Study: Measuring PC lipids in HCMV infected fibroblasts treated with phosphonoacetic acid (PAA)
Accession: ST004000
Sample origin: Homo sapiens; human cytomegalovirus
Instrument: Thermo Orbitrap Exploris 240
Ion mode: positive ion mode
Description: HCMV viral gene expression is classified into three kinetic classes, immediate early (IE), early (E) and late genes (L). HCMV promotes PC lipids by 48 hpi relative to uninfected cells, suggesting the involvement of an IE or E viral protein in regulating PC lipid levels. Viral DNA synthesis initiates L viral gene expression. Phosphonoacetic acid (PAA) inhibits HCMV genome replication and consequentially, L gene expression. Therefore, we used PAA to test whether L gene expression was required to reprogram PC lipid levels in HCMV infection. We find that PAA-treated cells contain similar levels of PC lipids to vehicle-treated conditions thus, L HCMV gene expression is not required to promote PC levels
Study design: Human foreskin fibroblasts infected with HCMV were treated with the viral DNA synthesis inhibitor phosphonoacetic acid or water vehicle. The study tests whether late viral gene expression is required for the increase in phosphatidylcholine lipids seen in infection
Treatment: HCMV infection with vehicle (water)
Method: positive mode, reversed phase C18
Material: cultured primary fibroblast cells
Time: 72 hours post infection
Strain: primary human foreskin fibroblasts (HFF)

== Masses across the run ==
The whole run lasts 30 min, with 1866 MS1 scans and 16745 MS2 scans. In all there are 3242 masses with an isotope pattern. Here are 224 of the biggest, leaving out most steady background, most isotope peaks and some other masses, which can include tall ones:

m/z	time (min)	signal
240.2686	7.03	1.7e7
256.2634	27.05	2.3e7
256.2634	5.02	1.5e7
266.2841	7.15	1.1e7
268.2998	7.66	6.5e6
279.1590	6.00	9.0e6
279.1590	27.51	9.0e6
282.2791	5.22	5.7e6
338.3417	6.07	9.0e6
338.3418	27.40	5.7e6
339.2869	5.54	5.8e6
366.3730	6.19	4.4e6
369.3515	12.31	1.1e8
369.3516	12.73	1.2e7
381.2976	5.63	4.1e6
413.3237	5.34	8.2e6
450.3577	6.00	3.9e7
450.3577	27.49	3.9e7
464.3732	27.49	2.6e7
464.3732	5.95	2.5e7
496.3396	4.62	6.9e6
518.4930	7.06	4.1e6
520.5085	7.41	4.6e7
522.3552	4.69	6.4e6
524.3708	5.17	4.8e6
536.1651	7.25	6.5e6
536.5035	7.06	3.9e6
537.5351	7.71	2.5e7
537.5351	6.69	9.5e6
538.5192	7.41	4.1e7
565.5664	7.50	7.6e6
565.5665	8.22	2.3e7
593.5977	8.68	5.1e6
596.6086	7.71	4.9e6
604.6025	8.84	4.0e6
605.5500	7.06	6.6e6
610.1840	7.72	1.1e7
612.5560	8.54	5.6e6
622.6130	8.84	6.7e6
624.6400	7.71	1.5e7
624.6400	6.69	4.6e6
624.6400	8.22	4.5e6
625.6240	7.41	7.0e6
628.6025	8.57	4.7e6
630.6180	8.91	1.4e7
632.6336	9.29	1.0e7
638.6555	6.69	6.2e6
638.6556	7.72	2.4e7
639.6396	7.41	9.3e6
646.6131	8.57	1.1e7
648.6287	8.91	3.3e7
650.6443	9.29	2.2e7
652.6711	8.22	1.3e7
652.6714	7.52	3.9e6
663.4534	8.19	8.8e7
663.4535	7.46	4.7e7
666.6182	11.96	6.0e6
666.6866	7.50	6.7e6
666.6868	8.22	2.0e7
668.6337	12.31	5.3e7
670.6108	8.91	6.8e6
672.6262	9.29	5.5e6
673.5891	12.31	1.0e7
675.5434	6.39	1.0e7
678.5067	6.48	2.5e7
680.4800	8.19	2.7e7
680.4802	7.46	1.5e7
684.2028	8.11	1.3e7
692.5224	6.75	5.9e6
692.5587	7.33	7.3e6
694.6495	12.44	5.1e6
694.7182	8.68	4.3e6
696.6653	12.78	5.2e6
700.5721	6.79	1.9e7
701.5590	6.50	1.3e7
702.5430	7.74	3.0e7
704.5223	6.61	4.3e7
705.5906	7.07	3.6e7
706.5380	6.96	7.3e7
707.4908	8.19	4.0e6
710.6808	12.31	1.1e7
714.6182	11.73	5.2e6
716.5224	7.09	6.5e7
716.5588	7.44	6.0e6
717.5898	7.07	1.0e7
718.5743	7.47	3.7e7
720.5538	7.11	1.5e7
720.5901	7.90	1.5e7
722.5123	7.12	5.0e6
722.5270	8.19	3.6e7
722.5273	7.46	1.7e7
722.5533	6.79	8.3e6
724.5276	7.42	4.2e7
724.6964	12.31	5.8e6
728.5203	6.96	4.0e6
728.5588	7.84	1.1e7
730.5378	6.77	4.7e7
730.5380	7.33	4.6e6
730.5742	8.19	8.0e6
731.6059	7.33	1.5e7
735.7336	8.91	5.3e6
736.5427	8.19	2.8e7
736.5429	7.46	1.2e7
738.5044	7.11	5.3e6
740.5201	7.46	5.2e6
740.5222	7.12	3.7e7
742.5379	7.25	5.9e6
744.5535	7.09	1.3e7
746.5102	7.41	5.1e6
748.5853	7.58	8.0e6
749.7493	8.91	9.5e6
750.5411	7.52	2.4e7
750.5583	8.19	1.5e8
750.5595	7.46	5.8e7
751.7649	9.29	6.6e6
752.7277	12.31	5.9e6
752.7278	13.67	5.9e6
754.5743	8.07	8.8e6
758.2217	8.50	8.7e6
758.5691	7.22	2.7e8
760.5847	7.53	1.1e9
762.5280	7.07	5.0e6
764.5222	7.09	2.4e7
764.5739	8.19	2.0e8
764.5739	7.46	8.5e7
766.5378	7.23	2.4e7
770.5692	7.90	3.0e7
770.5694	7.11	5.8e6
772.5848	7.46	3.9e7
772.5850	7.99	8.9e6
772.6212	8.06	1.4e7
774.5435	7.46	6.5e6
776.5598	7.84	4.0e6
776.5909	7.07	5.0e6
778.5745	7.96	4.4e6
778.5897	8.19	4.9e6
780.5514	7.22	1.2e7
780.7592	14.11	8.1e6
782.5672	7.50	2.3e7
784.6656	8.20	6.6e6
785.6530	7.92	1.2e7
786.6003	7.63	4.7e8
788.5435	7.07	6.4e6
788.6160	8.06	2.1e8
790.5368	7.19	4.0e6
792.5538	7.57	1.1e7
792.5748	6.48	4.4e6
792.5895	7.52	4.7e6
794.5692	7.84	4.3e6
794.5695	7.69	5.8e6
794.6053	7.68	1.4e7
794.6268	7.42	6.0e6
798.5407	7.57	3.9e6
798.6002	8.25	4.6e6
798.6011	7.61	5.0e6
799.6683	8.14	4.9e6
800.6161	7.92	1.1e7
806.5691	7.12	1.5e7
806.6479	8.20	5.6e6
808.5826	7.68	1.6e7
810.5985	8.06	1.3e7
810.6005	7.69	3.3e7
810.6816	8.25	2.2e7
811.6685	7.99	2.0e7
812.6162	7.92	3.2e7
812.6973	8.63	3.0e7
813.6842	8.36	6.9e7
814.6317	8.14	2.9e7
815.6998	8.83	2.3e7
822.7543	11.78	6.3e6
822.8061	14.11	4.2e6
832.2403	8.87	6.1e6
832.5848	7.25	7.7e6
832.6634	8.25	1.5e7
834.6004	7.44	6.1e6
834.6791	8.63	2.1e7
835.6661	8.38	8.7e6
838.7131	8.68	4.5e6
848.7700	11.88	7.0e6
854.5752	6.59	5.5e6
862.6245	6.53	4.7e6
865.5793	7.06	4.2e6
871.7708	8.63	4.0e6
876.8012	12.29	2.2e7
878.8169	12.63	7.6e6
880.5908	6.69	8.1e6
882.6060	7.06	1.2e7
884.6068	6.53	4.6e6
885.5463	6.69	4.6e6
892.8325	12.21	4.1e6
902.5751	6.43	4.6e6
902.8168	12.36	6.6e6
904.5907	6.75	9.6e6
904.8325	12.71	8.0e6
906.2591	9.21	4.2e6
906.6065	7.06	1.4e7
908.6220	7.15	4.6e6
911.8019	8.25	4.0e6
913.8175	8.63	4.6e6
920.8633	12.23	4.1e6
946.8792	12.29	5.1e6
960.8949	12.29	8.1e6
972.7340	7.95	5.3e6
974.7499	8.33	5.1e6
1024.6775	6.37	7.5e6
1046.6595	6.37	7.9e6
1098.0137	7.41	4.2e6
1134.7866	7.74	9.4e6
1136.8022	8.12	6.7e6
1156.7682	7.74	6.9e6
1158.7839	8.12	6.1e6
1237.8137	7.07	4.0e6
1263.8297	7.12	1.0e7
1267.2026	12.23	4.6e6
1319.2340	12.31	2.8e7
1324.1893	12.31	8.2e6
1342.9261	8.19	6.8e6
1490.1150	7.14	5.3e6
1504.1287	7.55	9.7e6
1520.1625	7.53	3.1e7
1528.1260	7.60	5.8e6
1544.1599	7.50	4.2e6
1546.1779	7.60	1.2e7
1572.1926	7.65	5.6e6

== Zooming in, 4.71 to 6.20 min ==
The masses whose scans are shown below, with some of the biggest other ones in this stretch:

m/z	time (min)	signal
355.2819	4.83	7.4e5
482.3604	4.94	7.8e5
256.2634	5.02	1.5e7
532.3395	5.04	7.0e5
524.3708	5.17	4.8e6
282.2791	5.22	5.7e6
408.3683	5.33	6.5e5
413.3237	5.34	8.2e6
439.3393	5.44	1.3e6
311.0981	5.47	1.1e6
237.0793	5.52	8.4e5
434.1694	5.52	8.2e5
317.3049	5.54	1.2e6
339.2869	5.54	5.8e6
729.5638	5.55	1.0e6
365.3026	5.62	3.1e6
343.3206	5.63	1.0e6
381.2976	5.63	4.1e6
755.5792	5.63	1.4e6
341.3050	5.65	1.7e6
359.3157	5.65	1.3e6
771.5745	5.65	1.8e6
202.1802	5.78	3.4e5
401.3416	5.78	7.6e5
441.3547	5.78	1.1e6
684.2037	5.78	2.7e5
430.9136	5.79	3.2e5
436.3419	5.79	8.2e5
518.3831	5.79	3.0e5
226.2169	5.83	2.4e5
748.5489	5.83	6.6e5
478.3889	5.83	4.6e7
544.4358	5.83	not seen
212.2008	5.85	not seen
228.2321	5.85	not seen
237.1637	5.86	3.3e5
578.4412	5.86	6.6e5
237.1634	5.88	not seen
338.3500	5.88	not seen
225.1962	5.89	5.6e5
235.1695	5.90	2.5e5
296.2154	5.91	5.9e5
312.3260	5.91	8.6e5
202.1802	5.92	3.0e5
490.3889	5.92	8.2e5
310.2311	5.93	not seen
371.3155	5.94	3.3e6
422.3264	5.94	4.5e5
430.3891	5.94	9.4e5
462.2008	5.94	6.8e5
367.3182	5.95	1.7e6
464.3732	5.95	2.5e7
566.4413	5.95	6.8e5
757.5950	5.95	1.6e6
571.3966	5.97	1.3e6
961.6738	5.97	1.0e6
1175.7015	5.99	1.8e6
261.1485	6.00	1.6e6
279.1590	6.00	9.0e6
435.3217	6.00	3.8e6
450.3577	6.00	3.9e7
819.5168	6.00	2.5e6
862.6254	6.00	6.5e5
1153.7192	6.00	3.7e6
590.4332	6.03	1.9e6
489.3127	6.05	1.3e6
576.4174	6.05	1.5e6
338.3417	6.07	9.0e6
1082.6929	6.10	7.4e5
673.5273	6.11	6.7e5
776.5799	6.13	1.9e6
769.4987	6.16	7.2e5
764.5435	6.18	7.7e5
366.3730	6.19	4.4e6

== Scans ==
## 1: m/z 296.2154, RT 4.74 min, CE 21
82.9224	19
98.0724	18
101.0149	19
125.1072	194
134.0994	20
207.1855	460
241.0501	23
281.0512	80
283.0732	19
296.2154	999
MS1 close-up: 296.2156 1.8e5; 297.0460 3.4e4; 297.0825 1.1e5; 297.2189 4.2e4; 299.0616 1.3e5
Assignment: Ranked ion formulas (unconfirmed): C16H30N3S+, score 0.69. If C16H30N3S+: peaks explained: 207.1855 C13H23N2+, 134.0994 C6H16NS+, 125.1072 C7H13N2+. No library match.

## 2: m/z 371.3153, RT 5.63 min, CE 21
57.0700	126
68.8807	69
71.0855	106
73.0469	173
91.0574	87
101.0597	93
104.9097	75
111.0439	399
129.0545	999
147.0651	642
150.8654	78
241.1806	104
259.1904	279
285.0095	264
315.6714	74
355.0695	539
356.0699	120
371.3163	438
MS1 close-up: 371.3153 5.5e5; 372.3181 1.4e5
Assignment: Likely Di(2-ethylhexyl) adipate, CCCCC(CC)COC(=O)CCCCC(=O)OCC(CC)CCCC (C22H42O4, [M+H]+). Likely class: Fatty Acyls.
Peak formulas, by exact mass: 57.0700 = C4H9+ (*CCCC) | 71.0855 = C5H11+ | 101.0597 = C5H9O2+ | 111.0439 = C6H7O2+ | 129.0545 = C6H9O3+ | 147.0651 = C6H11O4+ | 241.1806 = C14H25O3+ (*C(=O)CCCCC(=O)OCC(CC)CCCC) | 259.1904 = C14H27O4+ (*OC(=O)CCCCC(=O)OCC(CC)CCCC) | 371.3163 = C22H43O4+ precursor
Structure candidates for C22H42O4 [M+H]+, most likely first: 70% Di(2-ethylhexyl) adipate, CCCCC(CC)COC(=O)CCCCC(=O)OCC(CC)CCCC | 7% Dioctyl adipate, CCCCCCCCOC(=O)CCCCC(=O)OCCCCCCCC | 23% other

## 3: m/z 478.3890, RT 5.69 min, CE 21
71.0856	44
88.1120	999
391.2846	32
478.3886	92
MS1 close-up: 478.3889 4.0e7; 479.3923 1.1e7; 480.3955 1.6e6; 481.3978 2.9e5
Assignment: Best ion formula, uncertain: C29H52NO4+.
Peak formulas, by exact mass: 71.0856 = C5H11+ | 88.1120 = C5H14N+ | 478.3886 = C29H52NO4+ precursor

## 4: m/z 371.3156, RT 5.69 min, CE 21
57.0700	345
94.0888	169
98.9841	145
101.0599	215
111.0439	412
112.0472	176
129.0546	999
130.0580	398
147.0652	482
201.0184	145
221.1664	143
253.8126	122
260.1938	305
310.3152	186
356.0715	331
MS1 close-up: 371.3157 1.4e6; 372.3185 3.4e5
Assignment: The ion is C22H43O4+.
Peak formulas, by exact mass: 57.0700 = C4H9+ | 101.0599 = C5H9O2+ | 111.0439 = C6H7O2+ | 129.0546 = C6H9O3+ | 147.0652 = C6H11O4+

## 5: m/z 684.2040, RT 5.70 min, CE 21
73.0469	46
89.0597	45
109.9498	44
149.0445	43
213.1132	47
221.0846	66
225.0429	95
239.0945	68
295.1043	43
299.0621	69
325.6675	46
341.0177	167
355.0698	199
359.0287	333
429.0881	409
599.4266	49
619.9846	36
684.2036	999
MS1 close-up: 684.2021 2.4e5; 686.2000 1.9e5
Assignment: Likely siloxane background ion.

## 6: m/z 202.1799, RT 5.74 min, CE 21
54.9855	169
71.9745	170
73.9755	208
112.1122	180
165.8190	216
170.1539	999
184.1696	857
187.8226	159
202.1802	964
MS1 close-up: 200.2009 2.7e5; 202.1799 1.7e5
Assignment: C11H24NO2+; most likely C11H23NO2 as [M+H]+. No structure assigned.
Peak formulas, by exact mass: 112.1122 = C7H14N+ (C4H10O2 lost) | 170.1539 = C10H20NO+ (CH4O lost) | 184.1696 = C11H22NO+ (H2O lost) | 202.1802 = C11H24NO2+ precursor
Structure candidates for C11H23NO2 [M+H]+, most likely first: 10% 11-aminoundecanoicacid, NCCCCCCCCCCC(=O)O | 90% other

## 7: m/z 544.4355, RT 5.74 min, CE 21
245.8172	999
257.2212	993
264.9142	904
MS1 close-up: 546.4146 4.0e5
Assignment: Best ion formula, uncertain: C34H58NO4+.

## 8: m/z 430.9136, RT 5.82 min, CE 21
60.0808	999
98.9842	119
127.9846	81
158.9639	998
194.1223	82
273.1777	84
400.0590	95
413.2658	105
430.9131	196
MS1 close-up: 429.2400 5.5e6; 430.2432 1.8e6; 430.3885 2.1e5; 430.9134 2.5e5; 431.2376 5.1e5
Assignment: Likely salt cluster ion. The spectrum may be mixed.

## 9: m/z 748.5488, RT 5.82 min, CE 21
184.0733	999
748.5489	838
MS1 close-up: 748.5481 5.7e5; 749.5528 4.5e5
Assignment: Tentatively the lipid PC 32:1;O (C40H78NO9P, [M+H]+).
Peak formulas, by exact mass: 184.0733 = C5H15NO4P+ | 748.5489 = C40H79NO9P+ precursor

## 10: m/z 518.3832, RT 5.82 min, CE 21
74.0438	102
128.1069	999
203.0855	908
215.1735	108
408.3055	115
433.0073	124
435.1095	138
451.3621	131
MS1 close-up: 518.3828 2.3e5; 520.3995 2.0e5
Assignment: Best ion formula, uncertain: C31H52NO5+. A better scan would help confirm this.
Peak formulas, by exact mass: 128.1069 = C7H14NO+ | 203.0855 = C16H11+

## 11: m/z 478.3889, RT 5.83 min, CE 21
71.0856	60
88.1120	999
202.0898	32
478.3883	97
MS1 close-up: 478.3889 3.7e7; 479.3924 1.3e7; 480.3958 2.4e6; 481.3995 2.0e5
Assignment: Best ion formula, uncertain: C29H52NO4+.
Peak formulas, by exact mass: 71.0856 = C5H11+ | 88.1120 = C5H14N+ | 478.3883 = C29H52NO4+ precursor

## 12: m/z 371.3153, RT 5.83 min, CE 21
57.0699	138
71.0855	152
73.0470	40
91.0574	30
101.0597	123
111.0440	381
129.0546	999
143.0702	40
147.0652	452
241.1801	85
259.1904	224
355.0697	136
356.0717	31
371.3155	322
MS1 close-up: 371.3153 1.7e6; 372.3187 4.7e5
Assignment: Level 2: Di(2-ethylhexyl) adipate | C22H42O4 | [M+H]+ | CCCCC(CC)COC(=O)CCCCC(=O)OCC(CC)CCCC. Compound class: Lipids and lipid-like molecules > Fatty Acyls.
Peak formulas, by exact mass: 57.0699 = C4H9+ (*CCCC) | 71.0855 = C5H11+ | 101.0597 = C5H9O2+ | 111.0440 = C6H7O2+ | 129.0546 = C6H9O3+ | 147.0652 = C6H11O4+ | 241.1801 = C14H25O3+ (*C(=O)CCCCC(=O)OCC(CC)CCCC) | 259.1904 = C14H27O4+ (*OC(=O)CCCCC(=O)OCC(CC)CCCC) | 371.3155 = C22H43O4+ precursor

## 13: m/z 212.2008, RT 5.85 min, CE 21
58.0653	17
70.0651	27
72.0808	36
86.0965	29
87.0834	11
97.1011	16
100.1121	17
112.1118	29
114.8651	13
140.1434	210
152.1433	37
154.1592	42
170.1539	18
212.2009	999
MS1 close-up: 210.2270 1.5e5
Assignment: The ion is C13H26NO+.
Peak formulas, by exact mass: 58.0653 = C3H8N+ (C10H18O lost) | 70.0651 = C4H8N+ (C9H18O lost) | 72.0808 = C4H10N+ (C9H16O lost) | 86.0965 = C5H12N+ (C8H14O lost) | 97.1011 = C7H13+ (C6H13NO lost) | 100.1121 = C6H14N+ (C7H12O lost) | 112.1118 = C7H14N+ (C6H12O lost) | 140.1434 = C9H18N+ (C4H8O lost) | 152.1433 = C10H18N+ (C3H8O lost) | 154.1592 = C10H20N+ (C3H6O lost) | 170.1539 = C10H20NO+ (C3H6 lost) | 212.2009 = C13H26NO+ precursor

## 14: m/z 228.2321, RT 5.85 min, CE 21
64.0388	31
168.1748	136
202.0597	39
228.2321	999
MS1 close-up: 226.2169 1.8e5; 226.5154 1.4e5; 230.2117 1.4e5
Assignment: C14H30NO+; most likely C14H29NO as [M+H]+. No structure assigned.
Peak formulas, by exact mass: 168.1748 = C11H22N+ (C3H8O lost) | 228.2321 = C14H30NO+ precursor

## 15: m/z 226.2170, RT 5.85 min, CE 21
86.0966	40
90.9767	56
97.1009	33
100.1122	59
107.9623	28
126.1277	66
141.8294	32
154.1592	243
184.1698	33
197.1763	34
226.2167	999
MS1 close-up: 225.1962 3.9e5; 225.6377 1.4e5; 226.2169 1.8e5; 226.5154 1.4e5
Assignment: The ion is C14H28NO+. A better scan would help confirm this. The spectrum may be mixed.
Peak formulas, by exact mass: 86.0966 = C5H12N+ (C9H16O lost) | 97.1009 = C7H13+ (C7H15NO lost) | 100.1122 = C6H14N+ (C8H14O lost) | 126.1277 = C8H16N+ (C6H12O lost) | 154.1592 = C10H20N+ (C4H8O lost) | 184.1698 = C11H22NO+ (C3H6 lost) | 226.2167 = C14H28NO+ precursor

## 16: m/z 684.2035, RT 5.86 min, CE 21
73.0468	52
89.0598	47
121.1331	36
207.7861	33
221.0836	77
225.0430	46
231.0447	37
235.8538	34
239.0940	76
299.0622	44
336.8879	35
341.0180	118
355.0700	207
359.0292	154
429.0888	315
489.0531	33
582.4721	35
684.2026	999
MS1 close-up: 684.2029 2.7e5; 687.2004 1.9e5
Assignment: Likely siloxane background ion.

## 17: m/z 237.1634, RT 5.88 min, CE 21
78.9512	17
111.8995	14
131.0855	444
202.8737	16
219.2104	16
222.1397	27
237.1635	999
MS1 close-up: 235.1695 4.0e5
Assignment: The ion is C18H21+.
Peak formulas, by exact mass: 131.0855 = C10H11+ (C8H10 lost) | 237.1635 = C18H21+ precursor
Structure candidates, most likely first: 8% 1,1-bis(3,5-dimethylphenyl)ethanol, Cc1cc(C)cc(C(C)(O)c2cc(C)cc(C)c2)c1 as [M+H-H2O]+ | 5% 4-[1-(3,4-dimethylphenyl)ethenyl]-1,2-dimethylbenzene, C=C(c1ccc(C)c(C)c1)c1ccc(C)c(C)c1 as [M+H]+ | 4% 1-[1-(3,5-dimethylphenyl)ethenyl]-3,5-dimethylbenzene, C=C(c1cc(C)cc(C)c1)c1cc(C)cc(C)c1 as [M+H]+ | 3% 1,1-bis(2,5-dimethylphenyl)ethanol, Cc1ccc(C)c(C(C)(O)c2cc(C)ccc2C)c1 as [M+H-H2O]+ | 80% other

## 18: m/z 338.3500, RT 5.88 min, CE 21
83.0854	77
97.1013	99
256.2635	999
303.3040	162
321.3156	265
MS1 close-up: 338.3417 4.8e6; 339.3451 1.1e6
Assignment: Formula: undetermined. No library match.

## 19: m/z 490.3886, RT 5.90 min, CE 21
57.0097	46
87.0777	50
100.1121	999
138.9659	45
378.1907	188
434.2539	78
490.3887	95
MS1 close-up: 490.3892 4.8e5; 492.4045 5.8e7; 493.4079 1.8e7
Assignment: Best ion formula, uncertain: C30H52NO4+. Likely class: Steroids and steroid derivatives.
Peak formulas, by exact mass: 100.1121 = C6H14N+ | 490.3887 = C30H52NO4+ precursor
Structure candidates for C30H51NO4 [M+H]+, most likely first: 13% CC(CCC(=O)NC1CCCCC1)C1CCC2C3C(O)CC4CC(O)CCC4(C)C3CC(O)C12C | 4% CCCCCCNC(=O)CCC(C)C1CCC2C3C(O)CC4CC(O)CCC4(C)C3CC(=O)C12C (in silico) | 83% other

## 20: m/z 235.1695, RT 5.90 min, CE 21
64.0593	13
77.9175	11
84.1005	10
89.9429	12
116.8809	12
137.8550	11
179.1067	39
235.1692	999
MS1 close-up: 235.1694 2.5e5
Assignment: Best ion formula, uncertain: C15H23O2+. A better scan would help confirm this.

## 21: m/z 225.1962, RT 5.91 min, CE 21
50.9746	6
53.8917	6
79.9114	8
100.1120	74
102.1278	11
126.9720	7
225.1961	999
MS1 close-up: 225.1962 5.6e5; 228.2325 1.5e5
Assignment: [M+H]+ of C13H24N2O; best candidate, uncertain: Dicyclohexylurea, O=C(NC1CCCCC1)NC1CCCCC1.
Peak formulas, by exact mass: 100.1120 = C6H14N+ (C7H11NO lost) | 102.1278 = C6H16N+ (C7H9NO lost) | 225.1961 = C13H25N2O+ precursor
Structure candidates for C13H24N2O [M+H]+, most likely first: 52% Dicyclohexylurea, O=C(NC1CCCCC1)NC1CCCCC1 | 48% other

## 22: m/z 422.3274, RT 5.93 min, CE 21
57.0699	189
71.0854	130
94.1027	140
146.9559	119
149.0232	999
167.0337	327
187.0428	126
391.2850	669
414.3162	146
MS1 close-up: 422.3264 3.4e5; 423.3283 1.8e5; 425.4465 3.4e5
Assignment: C25H44NO4+; most likely C25H40O4 as [M+NH4]+. No structure assigned. Likely class: Benzene and substituted derivatives.
Peak formulas, by exact mass: 57.0699 = C4H9+ | 71.0854 = C5H11+ | 149.0232 = C8H5O3+ | 167.0337 = C8H7O4+ | 391.2850 = C24H39O4+ (CH5N lost)

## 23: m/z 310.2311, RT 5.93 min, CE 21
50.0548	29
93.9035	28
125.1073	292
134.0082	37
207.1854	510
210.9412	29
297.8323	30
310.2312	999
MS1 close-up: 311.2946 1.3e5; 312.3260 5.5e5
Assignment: Best ion formula, uncertain: C17H32N3S+.
Peak formulas, by exact mass: 125.1073 = C7H13N2+ (C10H19NS lost) | 207.1854 = C13H23N2+ (C4H9NS lost) | 310.2312 = C17H32N3S+ precursor
Structure candidates for C17H31N3S [M+H]+, most likely first: 20% N,N'-dicyclohexylthiomorpholine-4-carboximidamide, C1CCC(N=C(NC2CCCCC2)N2CCSCC2)CC1 | 80% other

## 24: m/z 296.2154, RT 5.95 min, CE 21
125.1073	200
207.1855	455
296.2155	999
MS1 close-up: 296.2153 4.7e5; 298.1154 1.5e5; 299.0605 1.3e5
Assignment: Ranked ion formulas (unconfirmed): C16H30N3S+, score 0.81. If C16H30N3S+: peaks explained: 207.1855 C13H23N2+, 125.1073 C7H13N2+. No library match.

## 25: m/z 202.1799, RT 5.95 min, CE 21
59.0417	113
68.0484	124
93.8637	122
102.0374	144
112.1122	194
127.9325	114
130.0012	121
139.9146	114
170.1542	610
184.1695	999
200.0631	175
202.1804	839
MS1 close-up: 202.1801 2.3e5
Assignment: C11H24NO2+; most likely C11H23NO2 as [M+H]+. No structure assigned. A better scan would help confirm this.
Peak formulas, by exact mass: 112.1122 = C7H14N+ (C4H10O2 lost) | 170.1542 = C10H20NO+ (CH4O lost) | 184.1695 = C11H22NO+ (H2O lost) | 202.1804 = C11H24NO2+ precursor
Structure candidates for C11H23NO2 [M+H]+, most likely first: 11% 11-aminoundecanoicacid, NCCCCCCCCCCC(=O)O | 89% other

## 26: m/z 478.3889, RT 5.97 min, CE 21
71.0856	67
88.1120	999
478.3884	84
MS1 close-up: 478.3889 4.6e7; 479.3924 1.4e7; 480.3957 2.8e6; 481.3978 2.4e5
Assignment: Best ion formula, uncertain: C29H52NO4+. Likely class: Steroids and steroid derivatives.
Peak formulas, by exact mass: 71.0856 = C5H11+ | 88.1120 = C5H14N+ | 478.3884 = C29H52NO4+ precursor

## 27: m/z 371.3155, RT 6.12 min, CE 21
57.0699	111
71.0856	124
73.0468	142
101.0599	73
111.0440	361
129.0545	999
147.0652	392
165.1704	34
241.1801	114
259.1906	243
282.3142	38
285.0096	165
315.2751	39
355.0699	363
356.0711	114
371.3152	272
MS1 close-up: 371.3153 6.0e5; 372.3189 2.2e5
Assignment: Best structure, with high confidence: Di(2-ethylhexyl) adipate, CCCCC(CC)COC(=O)CCCCC(=O)OCC(CC)CCCC (C22H42O4, [M+H]+). Likely class: Fatty Acyls.
Peak formulas, by exact mass: 57.0699 = C4H9+ (*CCCC) | 71.0856 = C5H11+ | 101.0599 = C5H9O2+ | 111.0440 = C6H7O2+ | 129.0545 = C6H9O3+ | 147.0652 = C6H11O4+ | 241.1801 = C14H25O3+ (*C(=O)CCCCC(=O)OCC(CC)CCCC) | 259.1906 = C14H27O4+ (*OC(=O)CCCCC(=O)OCC(CC)CCCC) | 371.3152 = C22H43O4+ precursor
Structure candidates for C22H42O4 [M+H]+, most likely first: 90% Di(2-ethylhexyl) adipate, CCCCC(CC)COC(=O)CCCCC(=O)OCC(CC)CCCC | 3% Dioctyl adipate, CCCCCCCCOC(=O)CCCCC(=O)OCCCCCCCC | 7% other

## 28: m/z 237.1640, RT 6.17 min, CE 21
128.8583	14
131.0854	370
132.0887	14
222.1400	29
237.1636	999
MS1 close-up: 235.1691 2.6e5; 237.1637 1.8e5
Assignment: The ion is C18H21+.
Peak formulas, by exact mass: 131.0854 = C10H11+ (C8H10 lost) | 237.1636 = C18H21+ precursor

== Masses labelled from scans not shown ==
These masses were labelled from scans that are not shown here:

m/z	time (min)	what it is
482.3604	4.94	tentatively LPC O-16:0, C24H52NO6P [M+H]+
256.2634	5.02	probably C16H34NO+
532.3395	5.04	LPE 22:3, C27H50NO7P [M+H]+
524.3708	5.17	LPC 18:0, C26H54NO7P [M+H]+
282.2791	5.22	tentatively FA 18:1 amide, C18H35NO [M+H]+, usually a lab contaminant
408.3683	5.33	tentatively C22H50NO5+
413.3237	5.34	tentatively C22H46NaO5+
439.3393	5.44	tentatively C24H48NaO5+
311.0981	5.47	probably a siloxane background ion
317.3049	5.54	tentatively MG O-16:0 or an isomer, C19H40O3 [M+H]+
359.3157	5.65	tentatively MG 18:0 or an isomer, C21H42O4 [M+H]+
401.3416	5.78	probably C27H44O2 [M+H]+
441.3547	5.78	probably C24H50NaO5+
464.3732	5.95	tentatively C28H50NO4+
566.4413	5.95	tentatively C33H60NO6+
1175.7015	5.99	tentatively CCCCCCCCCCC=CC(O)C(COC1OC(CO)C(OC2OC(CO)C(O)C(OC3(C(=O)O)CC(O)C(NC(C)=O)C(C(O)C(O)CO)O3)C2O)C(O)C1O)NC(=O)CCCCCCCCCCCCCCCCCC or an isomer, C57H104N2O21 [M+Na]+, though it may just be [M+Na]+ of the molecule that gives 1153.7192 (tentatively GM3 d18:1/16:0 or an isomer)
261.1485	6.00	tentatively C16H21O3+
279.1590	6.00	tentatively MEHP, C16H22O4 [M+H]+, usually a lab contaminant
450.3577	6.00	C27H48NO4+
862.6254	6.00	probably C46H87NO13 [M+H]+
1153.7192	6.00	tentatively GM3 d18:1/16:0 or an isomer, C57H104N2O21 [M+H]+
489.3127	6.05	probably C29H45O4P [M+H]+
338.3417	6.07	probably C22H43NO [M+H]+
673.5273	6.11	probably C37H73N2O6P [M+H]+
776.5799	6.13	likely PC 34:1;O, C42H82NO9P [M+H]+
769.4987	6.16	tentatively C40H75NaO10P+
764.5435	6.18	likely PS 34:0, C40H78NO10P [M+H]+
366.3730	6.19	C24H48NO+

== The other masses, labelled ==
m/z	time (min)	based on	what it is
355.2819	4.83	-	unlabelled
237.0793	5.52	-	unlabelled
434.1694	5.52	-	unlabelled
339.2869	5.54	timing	probably [M+Na]+ of the molecule that gives 317.3049 (tentatively MG O-16:0 or an isomer)
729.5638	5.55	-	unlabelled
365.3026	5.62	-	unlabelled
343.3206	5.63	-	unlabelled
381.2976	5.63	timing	probably [M+Na]+ of the molecule that gives 359.3157 (tentatively MG 18:0 or an isomer)
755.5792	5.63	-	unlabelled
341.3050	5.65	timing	probably [M+H-H2O]+ of the molecule that gives 359.3157 (tentatively MG 18:0 or an isomer)
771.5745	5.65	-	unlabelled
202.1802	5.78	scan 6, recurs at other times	probably C11H23NO2 [M+H]+ (perhaps background, or a peak's tail)
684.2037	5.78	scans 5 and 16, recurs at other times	probably a siloxane background ion (perhaps background, or a peak's tail)
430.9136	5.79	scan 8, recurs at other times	probably a salt cluster ion (perhaps background, or a peak's tail)
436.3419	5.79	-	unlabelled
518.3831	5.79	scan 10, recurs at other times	tentatively C31H52NO5+ (perhaps background, or a peak's tail)
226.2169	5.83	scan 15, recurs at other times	probably C14H28NO+ (the spectrum may be mixed) (perhaps background, or a peak's tail)
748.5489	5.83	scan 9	tentatively PC 32:1;O, C40H78NO9P [M+H]+
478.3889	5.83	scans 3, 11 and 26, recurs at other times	tentatively C29H52NO4+ (perhaps background, or a peak's tail)
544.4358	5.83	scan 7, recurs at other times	tentatively C34H58NO4+ (not in the survey scan, so doubtful) (perhaps background, or a peak's tail)
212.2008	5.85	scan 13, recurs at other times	C13H26NO+ (not in the survey scan, so doubtful) (perhaps background, or a peak's tail)
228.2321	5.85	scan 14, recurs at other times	probably C14H29NO [M+H]+ (not in the survey scan, so doubtful) (perhaps background, or a peak's tail)
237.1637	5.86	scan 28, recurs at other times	C18H21+ (perhaps background, or a peak's tail)
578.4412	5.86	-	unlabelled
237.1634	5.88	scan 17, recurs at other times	C18H21+ (not in the survey scan, so doubtful) (perhaps background, or a peak's tail)
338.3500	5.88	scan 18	unlabelled
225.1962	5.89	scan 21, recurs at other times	tentatively Dicyclohexylurea, C13H24N2O [M+H]+, usually a lab contaminant (perhaps background, or a peak's tail)
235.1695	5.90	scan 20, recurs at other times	tentatively C15H23O2+ (perhaps background, or a peak's tail)
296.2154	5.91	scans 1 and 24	unlabelled
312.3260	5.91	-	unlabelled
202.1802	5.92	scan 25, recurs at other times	probably C11H23NO2 [M+H]+ (perhaps background, or a peak's tail)
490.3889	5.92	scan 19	tentatively C30H52NO4+
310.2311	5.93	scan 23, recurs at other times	tentatively C17H32N3S+ (not in the survey scan, so doubtful) (perhaps background, or a peak's tail)
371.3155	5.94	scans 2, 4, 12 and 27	likely Di(2-ethylhexyl) adipate, C22H42O4 [M+H]+, usually a lab contaminant
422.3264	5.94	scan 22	probably C25H40O4 [M+NH4]+
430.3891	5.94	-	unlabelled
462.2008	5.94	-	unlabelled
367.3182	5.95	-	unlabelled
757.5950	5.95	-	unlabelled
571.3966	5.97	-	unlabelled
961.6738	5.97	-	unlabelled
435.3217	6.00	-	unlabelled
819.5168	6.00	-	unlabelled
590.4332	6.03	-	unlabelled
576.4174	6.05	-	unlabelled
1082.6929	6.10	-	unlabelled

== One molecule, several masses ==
- At 5.54 min, 2 masses probably come from one molecule, tentatively MG O-16:0 or an isomer (C19H40O3): 317.3049 [M+H]+ and 339.2869 [M+Na]+.
- At 5.65 min, 3 masses probably come from one molecule, tentatively MG 18:0 or an isomer (C21H42O4): 359.3157 [M+H]+, 381.2976 [M+Na]+ and 341.3050 [M+H-H2O]+.